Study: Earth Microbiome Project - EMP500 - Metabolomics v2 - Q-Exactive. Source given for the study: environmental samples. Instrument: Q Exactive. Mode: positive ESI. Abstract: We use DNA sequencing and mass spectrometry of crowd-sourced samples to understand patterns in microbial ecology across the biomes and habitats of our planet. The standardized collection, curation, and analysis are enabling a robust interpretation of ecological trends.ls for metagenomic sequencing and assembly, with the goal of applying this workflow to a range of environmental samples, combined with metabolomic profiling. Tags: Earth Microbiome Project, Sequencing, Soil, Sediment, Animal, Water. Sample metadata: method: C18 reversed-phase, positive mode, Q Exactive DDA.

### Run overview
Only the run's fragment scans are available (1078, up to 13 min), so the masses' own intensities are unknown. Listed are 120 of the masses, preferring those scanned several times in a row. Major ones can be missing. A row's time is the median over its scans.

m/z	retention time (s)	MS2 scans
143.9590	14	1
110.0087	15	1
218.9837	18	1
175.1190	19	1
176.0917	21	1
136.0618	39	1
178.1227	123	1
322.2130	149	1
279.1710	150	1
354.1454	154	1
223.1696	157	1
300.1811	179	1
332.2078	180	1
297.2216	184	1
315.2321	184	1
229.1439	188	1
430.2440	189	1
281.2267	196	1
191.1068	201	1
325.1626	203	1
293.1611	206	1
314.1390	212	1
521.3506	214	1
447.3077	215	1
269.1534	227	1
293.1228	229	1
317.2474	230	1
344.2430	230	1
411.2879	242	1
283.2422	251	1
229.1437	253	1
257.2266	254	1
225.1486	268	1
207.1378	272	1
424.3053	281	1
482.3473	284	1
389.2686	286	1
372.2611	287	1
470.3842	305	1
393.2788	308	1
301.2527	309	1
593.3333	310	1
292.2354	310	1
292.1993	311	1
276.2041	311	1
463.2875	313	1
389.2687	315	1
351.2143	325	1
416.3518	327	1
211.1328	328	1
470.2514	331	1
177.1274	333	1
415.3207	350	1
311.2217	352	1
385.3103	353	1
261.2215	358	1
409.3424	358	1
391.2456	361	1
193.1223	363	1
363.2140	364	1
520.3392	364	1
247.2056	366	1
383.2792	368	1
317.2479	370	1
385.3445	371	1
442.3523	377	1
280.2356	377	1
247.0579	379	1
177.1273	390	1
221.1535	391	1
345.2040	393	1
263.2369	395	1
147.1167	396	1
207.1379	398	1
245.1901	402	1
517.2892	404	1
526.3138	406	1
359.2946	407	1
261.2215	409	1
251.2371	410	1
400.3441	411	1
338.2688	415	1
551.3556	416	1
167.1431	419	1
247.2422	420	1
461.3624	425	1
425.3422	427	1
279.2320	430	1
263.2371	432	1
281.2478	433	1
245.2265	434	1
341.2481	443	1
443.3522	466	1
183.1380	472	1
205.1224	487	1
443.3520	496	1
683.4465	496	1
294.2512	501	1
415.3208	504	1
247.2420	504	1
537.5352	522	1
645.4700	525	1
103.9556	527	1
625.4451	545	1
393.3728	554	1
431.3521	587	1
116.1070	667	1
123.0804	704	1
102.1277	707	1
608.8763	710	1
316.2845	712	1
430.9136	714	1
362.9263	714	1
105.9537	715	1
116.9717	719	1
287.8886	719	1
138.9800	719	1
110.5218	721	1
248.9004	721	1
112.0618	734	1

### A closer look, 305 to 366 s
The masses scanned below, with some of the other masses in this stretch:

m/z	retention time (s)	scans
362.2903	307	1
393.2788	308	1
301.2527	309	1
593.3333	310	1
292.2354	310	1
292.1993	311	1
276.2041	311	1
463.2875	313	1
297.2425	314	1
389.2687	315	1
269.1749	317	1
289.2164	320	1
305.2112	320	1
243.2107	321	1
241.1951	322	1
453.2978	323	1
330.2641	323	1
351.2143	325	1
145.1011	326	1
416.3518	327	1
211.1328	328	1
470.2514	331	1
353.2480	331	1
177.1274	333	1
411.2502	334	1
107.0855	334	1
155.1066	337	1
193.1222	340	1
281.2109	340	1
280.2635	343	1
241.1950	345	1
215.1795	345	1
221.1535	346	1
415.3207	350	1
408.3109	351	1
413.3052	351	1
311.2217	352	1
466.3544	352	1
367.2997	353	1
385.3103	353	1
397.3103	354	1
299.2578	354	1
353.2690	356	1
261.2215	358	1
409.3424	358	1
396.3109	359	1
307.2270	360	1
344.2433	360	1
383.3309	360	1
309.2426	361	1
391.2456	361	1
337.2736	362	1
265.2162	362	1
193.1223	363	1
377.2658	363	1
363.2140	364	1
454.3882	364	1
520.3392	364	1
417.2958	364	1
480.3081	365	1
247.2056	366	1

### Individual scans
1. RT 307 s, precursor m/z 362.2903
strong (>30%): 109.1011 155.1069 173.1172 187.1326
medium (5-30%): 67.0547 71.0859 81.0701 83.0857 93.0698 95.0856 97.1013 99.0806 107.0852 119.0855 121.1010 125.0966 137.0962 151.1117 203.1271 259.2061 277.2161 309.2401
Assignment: C19H40NO5+; most likely C19H36O5 as [M+NH4]+. No structure assigned. Estimated probability 0.96. Likely class: Fatty Acyls.
Fragment ions: 67.0547 = C5H7+; 71.0859 = C5H11+; 81.0701 = C6H9+; 83.0857 = C6H11+; 93.0698 = C7H9+; 95.0856 = C7H11+; 97.1013 = C7H13+; 99.0806 = C6H11O+; 107.0852 = C8H11+; 109.1011 = C8H13+; 119.0855 = C9H11+; 125.0966 = C8H13O+; 137.0962 = C9H13O+; 151.1117 = C10H15O+; 155.1069 = C9H15O2+; 173.1172 = C9H17O3+; 187.1326 = C10H19O3+; 203.1271 = C10H19O4+; 259.2061 = C18H27O+; 277.2161 = C18H29O2+

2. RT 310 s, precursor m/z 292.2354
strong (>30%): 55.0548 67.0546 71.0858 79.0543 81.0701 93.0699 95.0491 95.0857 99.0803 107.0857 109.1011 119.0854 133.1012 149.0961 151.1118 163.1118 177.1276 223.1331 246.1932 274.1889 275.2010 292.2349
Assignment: The ion is C19H31O2+. What was isolated is the M+1 isotope of that ion. Estimated probability 0.90.

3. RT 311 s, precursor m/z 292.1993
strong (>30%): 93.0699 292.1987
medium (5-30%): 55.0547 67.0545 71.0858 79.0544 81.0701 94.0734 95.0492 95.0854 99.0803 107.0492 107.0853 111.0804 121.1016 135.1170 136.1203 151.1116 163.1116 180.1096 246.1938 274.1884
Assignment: The ion is C18H27O3+. What was isolated is the M+1 isotope of that ion. Estimated probability 0.91.

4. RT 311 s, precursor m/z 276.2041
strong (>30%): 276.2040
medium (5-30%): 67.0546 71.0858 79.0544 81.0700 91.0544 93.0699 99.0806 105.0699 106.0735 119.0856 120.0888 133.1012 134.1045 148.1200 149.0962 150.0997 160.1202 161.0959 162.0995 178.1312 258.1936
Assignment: The ion is C18H27O2+. What was isolated is the M+1 isotope of that ion. Estimated probability 0.98.

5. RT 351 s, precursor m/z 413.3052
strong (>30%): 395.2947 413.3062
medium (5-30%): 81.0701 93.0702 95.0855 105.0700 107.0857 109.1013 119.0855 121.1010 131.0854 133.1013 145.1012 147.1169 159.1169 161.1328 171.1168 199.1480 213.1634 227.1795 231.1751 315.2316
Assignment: Level 3: related to the [M+H-2H2O]+ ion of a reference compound, CC(CCCC(CO)C(=O)O)C1CCC2C3C(O)CC4CC(O)CCC4(C)C3CC(O)C12C, with -H2O (-18.0106 Da). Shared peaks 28, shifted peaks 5. That gives C27H41O3+. Treat the relationship as a lead only.
Fragment ions: 95.0855 = C7H11+; 105.0700 = C8H9+; 107.0857 = C8H11+; 109.1013 = C8H13+; 119.0855 = C9H11+; 131.0854 = C10H11+; 145.1012 = C11H13+; 147.1169 = C11H15+; 159.1169 = C12H15+; 161.1328 = C12H17+; 171.1168 = C13H15+; 199.1480 = C15H19+; 213.1634 = C16H21+; 227.1795 = C17H23+; 231.1751 = C16H23O+; 395.2947 = C27H39O2+ loss of H2O; 413.3062 = C27H41O3+ precursor

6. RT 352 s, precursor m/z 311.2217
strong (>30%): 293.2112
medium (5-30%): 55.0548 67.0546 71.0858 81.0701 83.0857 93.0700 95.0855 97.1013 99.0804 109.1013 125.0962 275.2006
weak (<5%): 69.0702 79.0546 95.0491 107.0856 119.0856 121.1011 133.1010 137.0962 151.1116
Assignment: The ion is C18H31O4+. Estimated probability 1.00.
Fragment ions: 55.0548 = C4H7+; 67.0546 = C5H7+; 69.0702 = C5H9+; 71.0858 = C5H11+; 81.0701 = C6H9+; 83.0857 = C6H11+; 93.0700 = C7H9+; 95.0491 = C6H7O+; 95.0855 = C7H11+; 97.1013 = C7H13+; 99.0804 = C6H11O+; 107.0856 = C8H11+; 109.1013 = C8H13+; 125.0962 = C8H13O+; 137.0962 = C9H13O+; 151.1116 = C10H15O+; 275.2006 = C18H27O2+ loss of 2 H2O; 293.2112 = C18H29O3+ loss of H2O

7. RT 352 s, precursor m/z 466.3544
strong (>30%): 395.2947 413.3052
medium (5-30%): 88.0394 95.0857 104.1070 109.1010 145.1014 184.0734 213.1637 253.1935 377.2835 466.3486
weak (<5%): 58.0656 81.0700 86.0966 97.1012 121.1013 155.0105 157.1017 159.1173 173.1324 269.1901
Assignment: The ion is C27H48NO5+. Estimated probability 0.99. Likely class: Steroids and steroid derivatives.
Fragment ions: 81.0700 = C6H9+; 95.0857 = C7H11+; 97.1012 = C7H13+; 109.1010 = C8H13+; 145.1014 = C11H13+; 157.1017 = C12H13+; 159.1173 = C12H15+; 173.1324 = C13H17+; 213.1637 = C16H21+; 377.2835 = C27H37O+; 395.2947 = C27H39O2+; 413.3052 = C27H41O3+ loss of 2 H2O + NH3; 466.3486 = C27H48NO5+ precursor

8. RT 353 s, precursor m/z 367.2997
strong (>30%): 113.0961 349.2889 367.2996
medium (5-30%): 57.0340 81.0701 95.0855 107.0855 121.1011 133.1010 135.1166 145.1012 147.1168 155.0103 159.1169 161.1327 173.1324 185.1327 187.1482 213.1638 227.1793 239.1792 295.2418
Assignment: The ion is C26H39O+. Estimated probability 1.00. Likely class: Steroids and steroid derivatives.
Fragment ions: 57.0340 = C3H5O+; 81.0701 = C6H9+; 95.0855 = C7H11+; 107.0855 = C8H11+; 113.0961 = C7H13O+; 145.1012 = C11H13+; 147.1168 = C11H15+; 159.1169 = C12H15+; 161.1327 = C12H17+; 173.1324 = C13H17+; 185.1327 = C14H17+; 187.1482 = C14H19+; 213.1638 = C16H21+; 227.1793 = C17H23+; 239.1792 = C18H23+; 295.2418 = C22H31+ loss of C4H8O; 349.2889 = C26H37+ loss of H2O; 367.2996 = C26H39O+ precursor

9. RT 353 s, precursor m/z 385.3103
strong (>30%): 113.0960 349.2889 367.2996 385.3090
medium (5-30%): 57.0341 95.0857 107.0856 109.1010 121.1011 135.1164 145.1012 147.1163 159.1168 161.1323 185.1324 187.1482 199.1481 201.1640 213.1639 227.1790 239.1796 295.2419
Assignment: The ion is C26H41O2+. Estimated probability 0.99. Likely class: Steroids and steroid derivatives.
Fragment ions: 57.0341 = C3H5O+; 95.0857 = C7H11+; 107.0856 = C8H11+; 109.1010 = C8H13+; 113.0960 = C7H13O+; 145.1012 = C11H13+; 147.1163 = C11H15+; 159.1168 = C12H15+; 161.1323 = C12H17+; 185.1324 = C14H17+; 187.1482 = C14H19+; 199.1481 = C15H19+; 201.1640 = C15H21+; 213.1639 = C16H21+; 227.1790 = C17H23+; 239.1796 = C18H23+; 295.2419 = C22H31+ loss of C4H10O2; 349.2889 = C26H37+ loss of 2 H2O; 367.2996 = C26H39O+ loss of H2O; 385.3090 = C26H41O2+ precursor

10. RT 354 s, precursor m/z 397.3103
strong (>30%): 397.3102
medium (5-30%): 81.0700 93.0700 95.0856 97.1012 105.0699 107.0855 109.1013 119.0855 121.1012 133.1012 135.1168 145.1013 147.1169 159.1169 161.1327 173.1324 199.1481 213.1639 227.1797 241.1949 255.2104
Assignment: The ion is C27H41O2+. Estimated probability 1.00. Likely class: Steroids and steroid derivatives.
Fragment ions: 81.0700 = C6H9+; 93.0700 = C7H9+; 95.0856 = C7H11+; 97.1012 = C7H13+; 105.0699 = C8H9+; 107.0855 = C8H11+; 109.1013 = C8H13+; 119.0855 = C9H11+; 145.1013 = C11H13+; 147.1169 = C11H15+; 159.1169 = C12H15+; 161.1327 = C12H17+; 173.1324 = C13H17+; 199.1481 = C15H19+; 213.1639 = C16H21+; 227.1797 = C17H23+; 241.1949 = C18H25+; 255.2104 = C19H27+; 397.3102 = C27H41O2+ precursor

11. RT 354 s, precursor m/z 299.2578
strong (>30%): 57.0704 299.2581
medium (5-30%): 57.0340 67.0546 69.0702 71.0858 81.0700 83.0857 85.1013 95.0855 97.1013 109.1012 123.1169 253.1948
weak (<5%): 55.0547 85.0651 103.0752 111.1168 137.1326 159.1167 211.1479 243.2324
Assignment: The ion is C18H35O3+. Estimated probability 1.00. Likely class: Glycerolipids. Possibly formed in the source.
Fragment ions: 55.0547 = C4H7+; 57.0340 = C3H5O+; 57.0704 = C4H9+; 67.0546 = C5H7+; 69.0702 = C5H9+; 71.0858 = C5H11+; 81.0700 = C6H9+; 83.0857 = C6H11+; 85.0651 = C5H9O+; 85.1013 = C6H13+; 95.0855 = C7H11+; 97.1013 = C7H13+; 103.0752 = C5H11O2+; 109.1012 = C8H13+; 111.1168 = C8H15+; 123.1169 = C9H15+; 137.1326 = C10H17+; 159.1167 = C12H15+; 243.2324 = C15H31O2+ loss of C3H4O; 299.2581 = C18H35O3+ precursor

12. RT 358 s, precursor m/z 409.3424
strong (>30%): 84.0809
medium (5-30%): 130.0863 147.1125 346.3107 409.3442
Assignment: C24H45N2O3+; most likely C24H44N2O3 as [M+H]+. No structure assigned. Estimated probability 0.99. Likely class: Carboxylic acids and derivatives.
Fragment ions: 84.0809 = C5H10N+; 130.0863 = C6H12NO2+; 147.1125 = C6H15N2O2+; 346.3107 = C23H40NO+ loss of CH5NO2; 409.3442 = C24H45N2O3+ precursor

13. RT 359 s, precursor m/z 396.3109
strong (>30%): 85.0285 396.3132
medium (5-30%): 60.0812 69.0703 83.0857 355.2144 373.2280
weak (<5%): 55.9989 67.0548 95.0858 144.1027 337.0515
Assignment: The ion is C23H42NO4+. Estimated probability 1.00. Likely class: Fatty Acyls.
Fragment ions: 60.0812 = C3H10N+; 69.0703 = C5H9+; 83.0857 = C6H11+; 85.0285 = C4H5O2+; 95.0858 = C7H11+; 144.1027 = C7H14NO2+; 396.3132 = C23H42NO4+ precursor

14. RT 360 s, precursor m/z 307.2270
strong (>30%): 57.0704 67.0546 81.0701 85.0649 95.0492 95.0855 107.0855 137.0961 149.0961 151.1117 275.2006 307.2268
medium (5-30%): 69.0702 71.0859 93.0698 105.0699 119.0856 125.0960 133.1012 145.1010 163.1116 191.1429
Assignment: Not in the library, but it fragments like FA 18:3;O offset by +12.0000 = +C. (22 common, 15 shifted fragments) Formula C19H30O3, [M+H]+. The scaffold is a hypothesis.
Fragment ions: 57.0704 = C4H9+; 67.0546 = C5H7+; 69.0702 = C5H9+; 71.0859 = C5H11+; 81.0701 = C6H9+; 93.0698 = C7H9+; 95.0492 = C6H7O+; 95.0855 = C7H11+; 105.0699 = C8H9+; 107.0855 = C8H11+; 119.0856 = C9H11+; 125.0960 = C8H13O+; 137.0961 = C9H13O+; 145.1010 = C11H13+; 149.0961 = C10H13O+; 151.1117 = C10H15O+; 163.1116 = C11H15O+; 191.1429 = C13H19O+; 307.2268 = C19H31O3+ precursor

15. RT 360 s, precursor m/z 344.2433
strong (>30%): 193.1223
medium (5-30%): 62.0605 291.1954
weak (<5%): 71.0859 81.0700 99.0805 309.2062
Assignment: Ion formula probably C18H34NO5+. Some main peaks are unassigned, so the spectrum may be mixed.

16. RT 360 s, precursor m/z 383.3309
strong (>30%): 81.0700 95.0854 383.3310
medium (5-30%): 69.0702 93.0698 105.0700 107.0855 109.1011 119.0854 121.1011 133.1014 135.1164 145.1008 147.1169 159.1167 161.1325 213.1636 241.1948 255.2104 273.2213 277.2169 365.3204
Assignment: The ion is C27H43O+. Estimated probability 1.00. Likely class: Steroids and steroid derivatives.
Fragment ions: 69.0702 = C5H9+; 81.0700 = C6H9+; 93.0698 = C7H9+; 95.0854 = C7H11+; 105.0700 = C8H9+; 107.0855 = C8H11+; 109.1011 = C8H13+; 119.0854 = C9H11+; 145.1008 = C11H13+; 147.1169 = C11H15+; 159.1167 = C12H15+; 161.1325 = C12H17+; 213.1636 = C16H21+; 241.1948 = C18H25+; 255.2104 = C19H27+; 273.2213 = C19H29O+; 365.3204 = C27H41+ loss of H2O; 383.3310 = C27H43O+ precursor

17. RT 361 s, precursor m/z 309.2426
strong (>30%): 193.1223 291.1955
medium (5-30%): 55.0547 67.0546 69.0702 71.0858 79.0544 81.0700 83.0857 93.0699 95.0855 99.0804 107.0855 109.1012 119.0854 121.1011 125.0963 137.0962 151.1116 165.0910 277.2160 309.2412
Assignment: Tentatively the lipid FA 19:3;O (C19H32O3, [M+H]+). Estimated probability 0.56.
Fragment ions: 55.0547 = C4H7+; 67.0546 = C5H7+; 69.0702 = C5H9+; 71.0858 = C5H11+; 79.0544 = C6H7+; 81.0700 = C6H9+; 83.0857 = C6H11+; 93.0699 = C7H9+; 95.0855 = C7H11+; 99.0804 = C6H11O+; 107.0855 = C8H11+; 109.1012 = C8H13+; 119.0854 = C9H11+; 125.0963 = C8H13O+; 137.0962 = C9H13O+; 151.1116 = C10H15O+; 165.0910 = C10H13O2+; 193.1223 = C12H17O2+; 277.2160 = C18H29O2+ loss of CH4O; 309.2412 = C19H33O3+ precursor

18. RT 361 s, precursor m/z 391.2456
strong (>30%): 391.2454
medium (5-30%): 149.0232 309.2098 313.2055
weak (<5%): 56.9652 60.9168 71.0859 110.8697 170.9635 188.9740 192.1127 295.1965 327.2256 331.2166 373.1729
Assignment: The ion is C21H36NaO5+. A better scan would help confirm this.

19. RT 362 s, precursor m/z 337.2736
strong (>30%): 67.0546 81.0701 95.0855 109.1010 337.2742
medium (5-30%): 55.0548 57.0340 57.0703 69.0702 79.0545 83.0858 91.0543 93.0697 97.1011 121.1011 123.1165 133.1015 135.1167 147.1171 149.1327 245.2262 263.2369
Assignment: The ion is C21H37O3+. Estimated probability 1.00.
Fragment ions: 55.0548 = C4H7+; 57.0340 = C3H5O+; 57.0703 = C4H9+; 67.0546 = C5H7+; 69.0702 = C5H9+; 79.0545 = C6H7+; 81.0701 = C6H9+; 83.0858 = C6H11+; 91.0543 = C7H7+; 93.0697 = C7H9+; 95.0855 = C7H11+; 97.1011 = C7H13+; 109.1010 = C8H13+; 123.1165 = C9H15+; 147.1171 = C11H15+; 149.1327 = C11H17+; 245.2262 = C18H29+ loss of C3H8O3; 263.2369 = C18H31O+ loss of C3H6O2; 337.2742 = C21H37O3+ precursor

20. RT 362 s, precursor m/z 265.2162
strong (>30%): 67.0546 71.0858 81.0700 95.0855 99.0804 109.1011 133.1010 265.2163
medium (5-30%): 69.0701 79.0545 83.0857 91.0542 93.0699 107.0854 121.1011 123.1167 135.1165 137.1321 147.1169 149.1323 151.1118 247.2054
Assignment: The ion is C17H29O2+. Estimated probability 1.00. Likely class: Fatty Acyls.
Fragment ions: 67.0546 = C5H7+; 69.0701 = C5H9+; 71.0858 = C5H11+; 79.0545 = C6H7+; 81.0700 = C6H9+; 83.0857 = C6H11+; 91.0542 = C7H7+; 93.0699 = C7H9+; 95.0855 = C7H11+; 99.0804 = C6H11O+; 107.0854 = C8H11+; 109.1011 = C8H13+; 123.1167 = C9H15+; 137.1321 = C10H17+; 147.1169 = C11H15+; 149.1323 = C11H17+; 151.1118 = C10H15O+; 247.2054 = C17H27O+ loss of H2O; 265.2163 = C17H29O2+ precursor

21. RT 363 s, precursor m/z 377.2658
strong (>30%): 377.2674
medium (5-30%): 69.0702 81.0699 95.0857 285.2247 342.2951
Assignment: Probably MG 18:2, C21H38O4, as [M+Na]+. Another ion of the same compound would help confirm this. Estimated probability 0.76.
Fragment ions: 69.0702 = C5H9+; 81.0699 = C6H9+; 95.0857 = C7H11+; 377.2674 = C21H38NaO4+ precursor

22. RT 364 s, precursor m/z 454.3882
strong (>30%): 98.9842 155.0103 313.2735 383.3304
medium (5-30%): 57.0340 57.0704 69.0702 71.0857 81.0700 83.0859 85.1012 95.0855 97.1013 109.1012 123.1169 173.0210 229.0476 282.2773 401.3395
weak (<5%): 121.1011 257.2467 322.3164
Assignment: Ion formula probably C27H52NO4+. Estimated probability 0.87. Likely class: Steroids and steroid derivatives. A better scan would help confirm this.
Fragment ions: 57.0340 = C3H5O+; 57.0704 = C4H9+; 69.0702 = C5H9+; 71.0857 = C5H11+; 81.0700 = C6H9+; 83.0859 = C6H11+; 85.1012 = C6H13+; 95.0855 = C7H11+; 97.1013 = C7H13+; 109.1012 = C8H13+; 123.1169 = C9H15+; 313.2735 = C19H37O3+; 383.3304 = C27H43O+

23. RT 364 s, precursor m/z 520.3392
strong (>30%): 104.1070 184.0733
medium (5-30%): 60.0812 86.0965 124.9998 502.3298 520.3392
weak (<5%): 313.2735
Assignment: lysophosphatidylcholine; LPC 18:2; C26H50NO7P; [M+H]+.
Fragment ions: 60.0812 = C3H10N+; 86.0965 = C5H12N+; 104.1070 = C5H14NO+; 124.9998 = C2H6O4P+; 184.0733 = C5H15NO4P+; 502.3298 = C26H49NO6P+ loss of H2O; 520.3392 = C26H51NO7P+ precursor

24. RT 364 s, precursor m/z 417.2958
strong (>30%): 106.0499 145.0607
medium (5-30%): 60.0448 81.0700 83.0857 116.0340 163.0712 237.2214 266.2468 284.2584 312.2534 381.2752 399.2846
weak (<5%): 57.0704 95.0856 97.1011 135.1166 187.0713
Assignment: C21H41N2O6+; most likely C21H40N2O6 as [M+H]+. No structure assigned. Estimated probability 0.99. Likely class: Carboxylic acids and derivatives.
Fragment ions: 60.0448 = C2H6NO+; 81.0700 = C6H9+; 83.0857 = C6H11+; 97.1011 = C7H13+; 106.0499 = C3H8NO3+; 116.0340 = C4H6NO3+; 145.0607 = C5H9N2O3+; 163.0712 = C5H11N2O4+; 237.2214 = C16H29O+; 284.2584 = C17H34NO2+; 312.2534 = C18H34NO3+; 381.2752 = C21H37N2O4+ loss of 2 H2O; 399.2846 = C21H39N2O5+ loss of H2O
Ranked candidates for C21H40N2O6 [M+H]+: 15% CCCCCCCCCCCCCC(O)CC(=O)NCC(=O)NC(CO)C(=O)O (in silico); 6% CC(C)CCCCCCCCCCC(O)CC(=O)NCC(=O)NC(CO)C(=O)O (in silico); 79% something else

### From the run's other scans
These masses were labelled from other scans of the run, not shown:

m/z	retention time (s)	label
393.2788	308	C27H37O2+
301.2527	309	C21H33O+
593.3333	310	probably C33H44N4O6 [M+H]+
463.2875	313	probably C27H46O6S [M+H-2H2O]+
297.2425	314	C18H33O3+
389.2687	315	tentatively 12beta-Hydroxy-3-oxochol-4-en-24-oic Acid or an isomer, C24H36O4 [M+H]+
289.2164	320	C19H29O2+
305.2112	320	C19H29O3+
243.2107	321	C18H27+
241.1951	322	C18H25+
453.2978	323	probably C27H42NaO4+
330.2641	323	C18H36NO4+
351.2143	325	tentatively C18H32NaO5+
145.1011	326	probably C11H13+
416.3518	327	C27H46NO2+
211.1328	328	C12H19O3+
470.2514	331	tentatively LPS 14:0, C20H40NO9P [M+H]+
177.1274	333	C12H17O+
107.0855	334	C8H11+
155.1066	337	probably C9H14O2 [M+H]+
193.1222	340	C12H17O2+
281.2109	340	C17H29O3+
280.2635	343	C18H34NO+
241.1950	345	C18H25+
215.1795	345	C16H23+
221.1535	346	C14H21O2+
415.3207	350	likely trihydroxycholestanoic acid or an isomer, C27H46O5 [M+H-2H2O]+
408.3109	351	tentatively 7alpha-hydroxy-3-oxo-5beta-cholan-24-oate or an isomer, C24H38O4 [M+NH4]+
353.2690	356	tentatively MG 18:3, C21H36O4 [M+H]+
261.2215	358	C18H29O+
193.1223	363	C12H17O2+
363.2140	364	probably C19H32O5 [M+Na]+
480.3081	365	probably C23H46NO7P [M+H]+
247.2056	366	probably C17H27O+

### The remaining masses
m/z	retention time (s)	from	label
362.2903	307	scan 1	probably C19H36O5 [M+NH4]+
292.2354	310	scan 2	perhaps an isotope peak of C19H31O2+
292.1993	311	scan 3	perhaps an isotope peak of C18H27O3+
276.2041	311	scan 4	perhaps an isotope peak of C18H27O2+
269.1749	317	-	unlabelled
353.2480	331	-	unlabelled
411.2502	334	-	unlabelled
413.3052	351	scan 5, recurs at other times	C27H41O3+ (perhaps background, or a peak's tail)
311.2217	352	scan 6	C18H31O4+
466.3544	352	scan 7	C27H48NO5+
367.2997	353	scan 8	C26H39O+
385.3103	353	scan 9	C26H41O2+
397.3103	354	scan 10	C27H41O2+
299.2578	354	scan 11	C18H35O3+
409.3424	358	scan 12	probably C24H44N2O3 [M+H]+
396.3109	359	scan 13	C23H42NO4+
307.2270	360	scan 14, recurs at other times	probably C19H30O3 [M+H]+ (perhaps background, or a peak's tail)
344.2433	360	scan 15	tentatively C18H34NO5+ (the spectrum may be mixed)
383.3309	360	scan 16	C27H43O+
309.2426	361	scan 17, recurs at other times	tentatively FA 19:3;O, C19H32O3 [M+H]+ (perhaps background, or a peak's tail)
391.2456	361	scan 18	probably C21H36NaO5+
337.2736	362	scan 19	C21H37O3+
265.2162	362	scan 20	C17H29O2+
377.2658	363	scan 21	likely MG 18:2, C21H38O4 [M+Na]+
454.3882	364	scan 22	tentatively C27H52NO4+
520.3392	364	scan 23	LPC 18:2, C26H50NO7P [M+H]+
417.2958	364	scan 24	probably C21H40N2O6 [M+H]+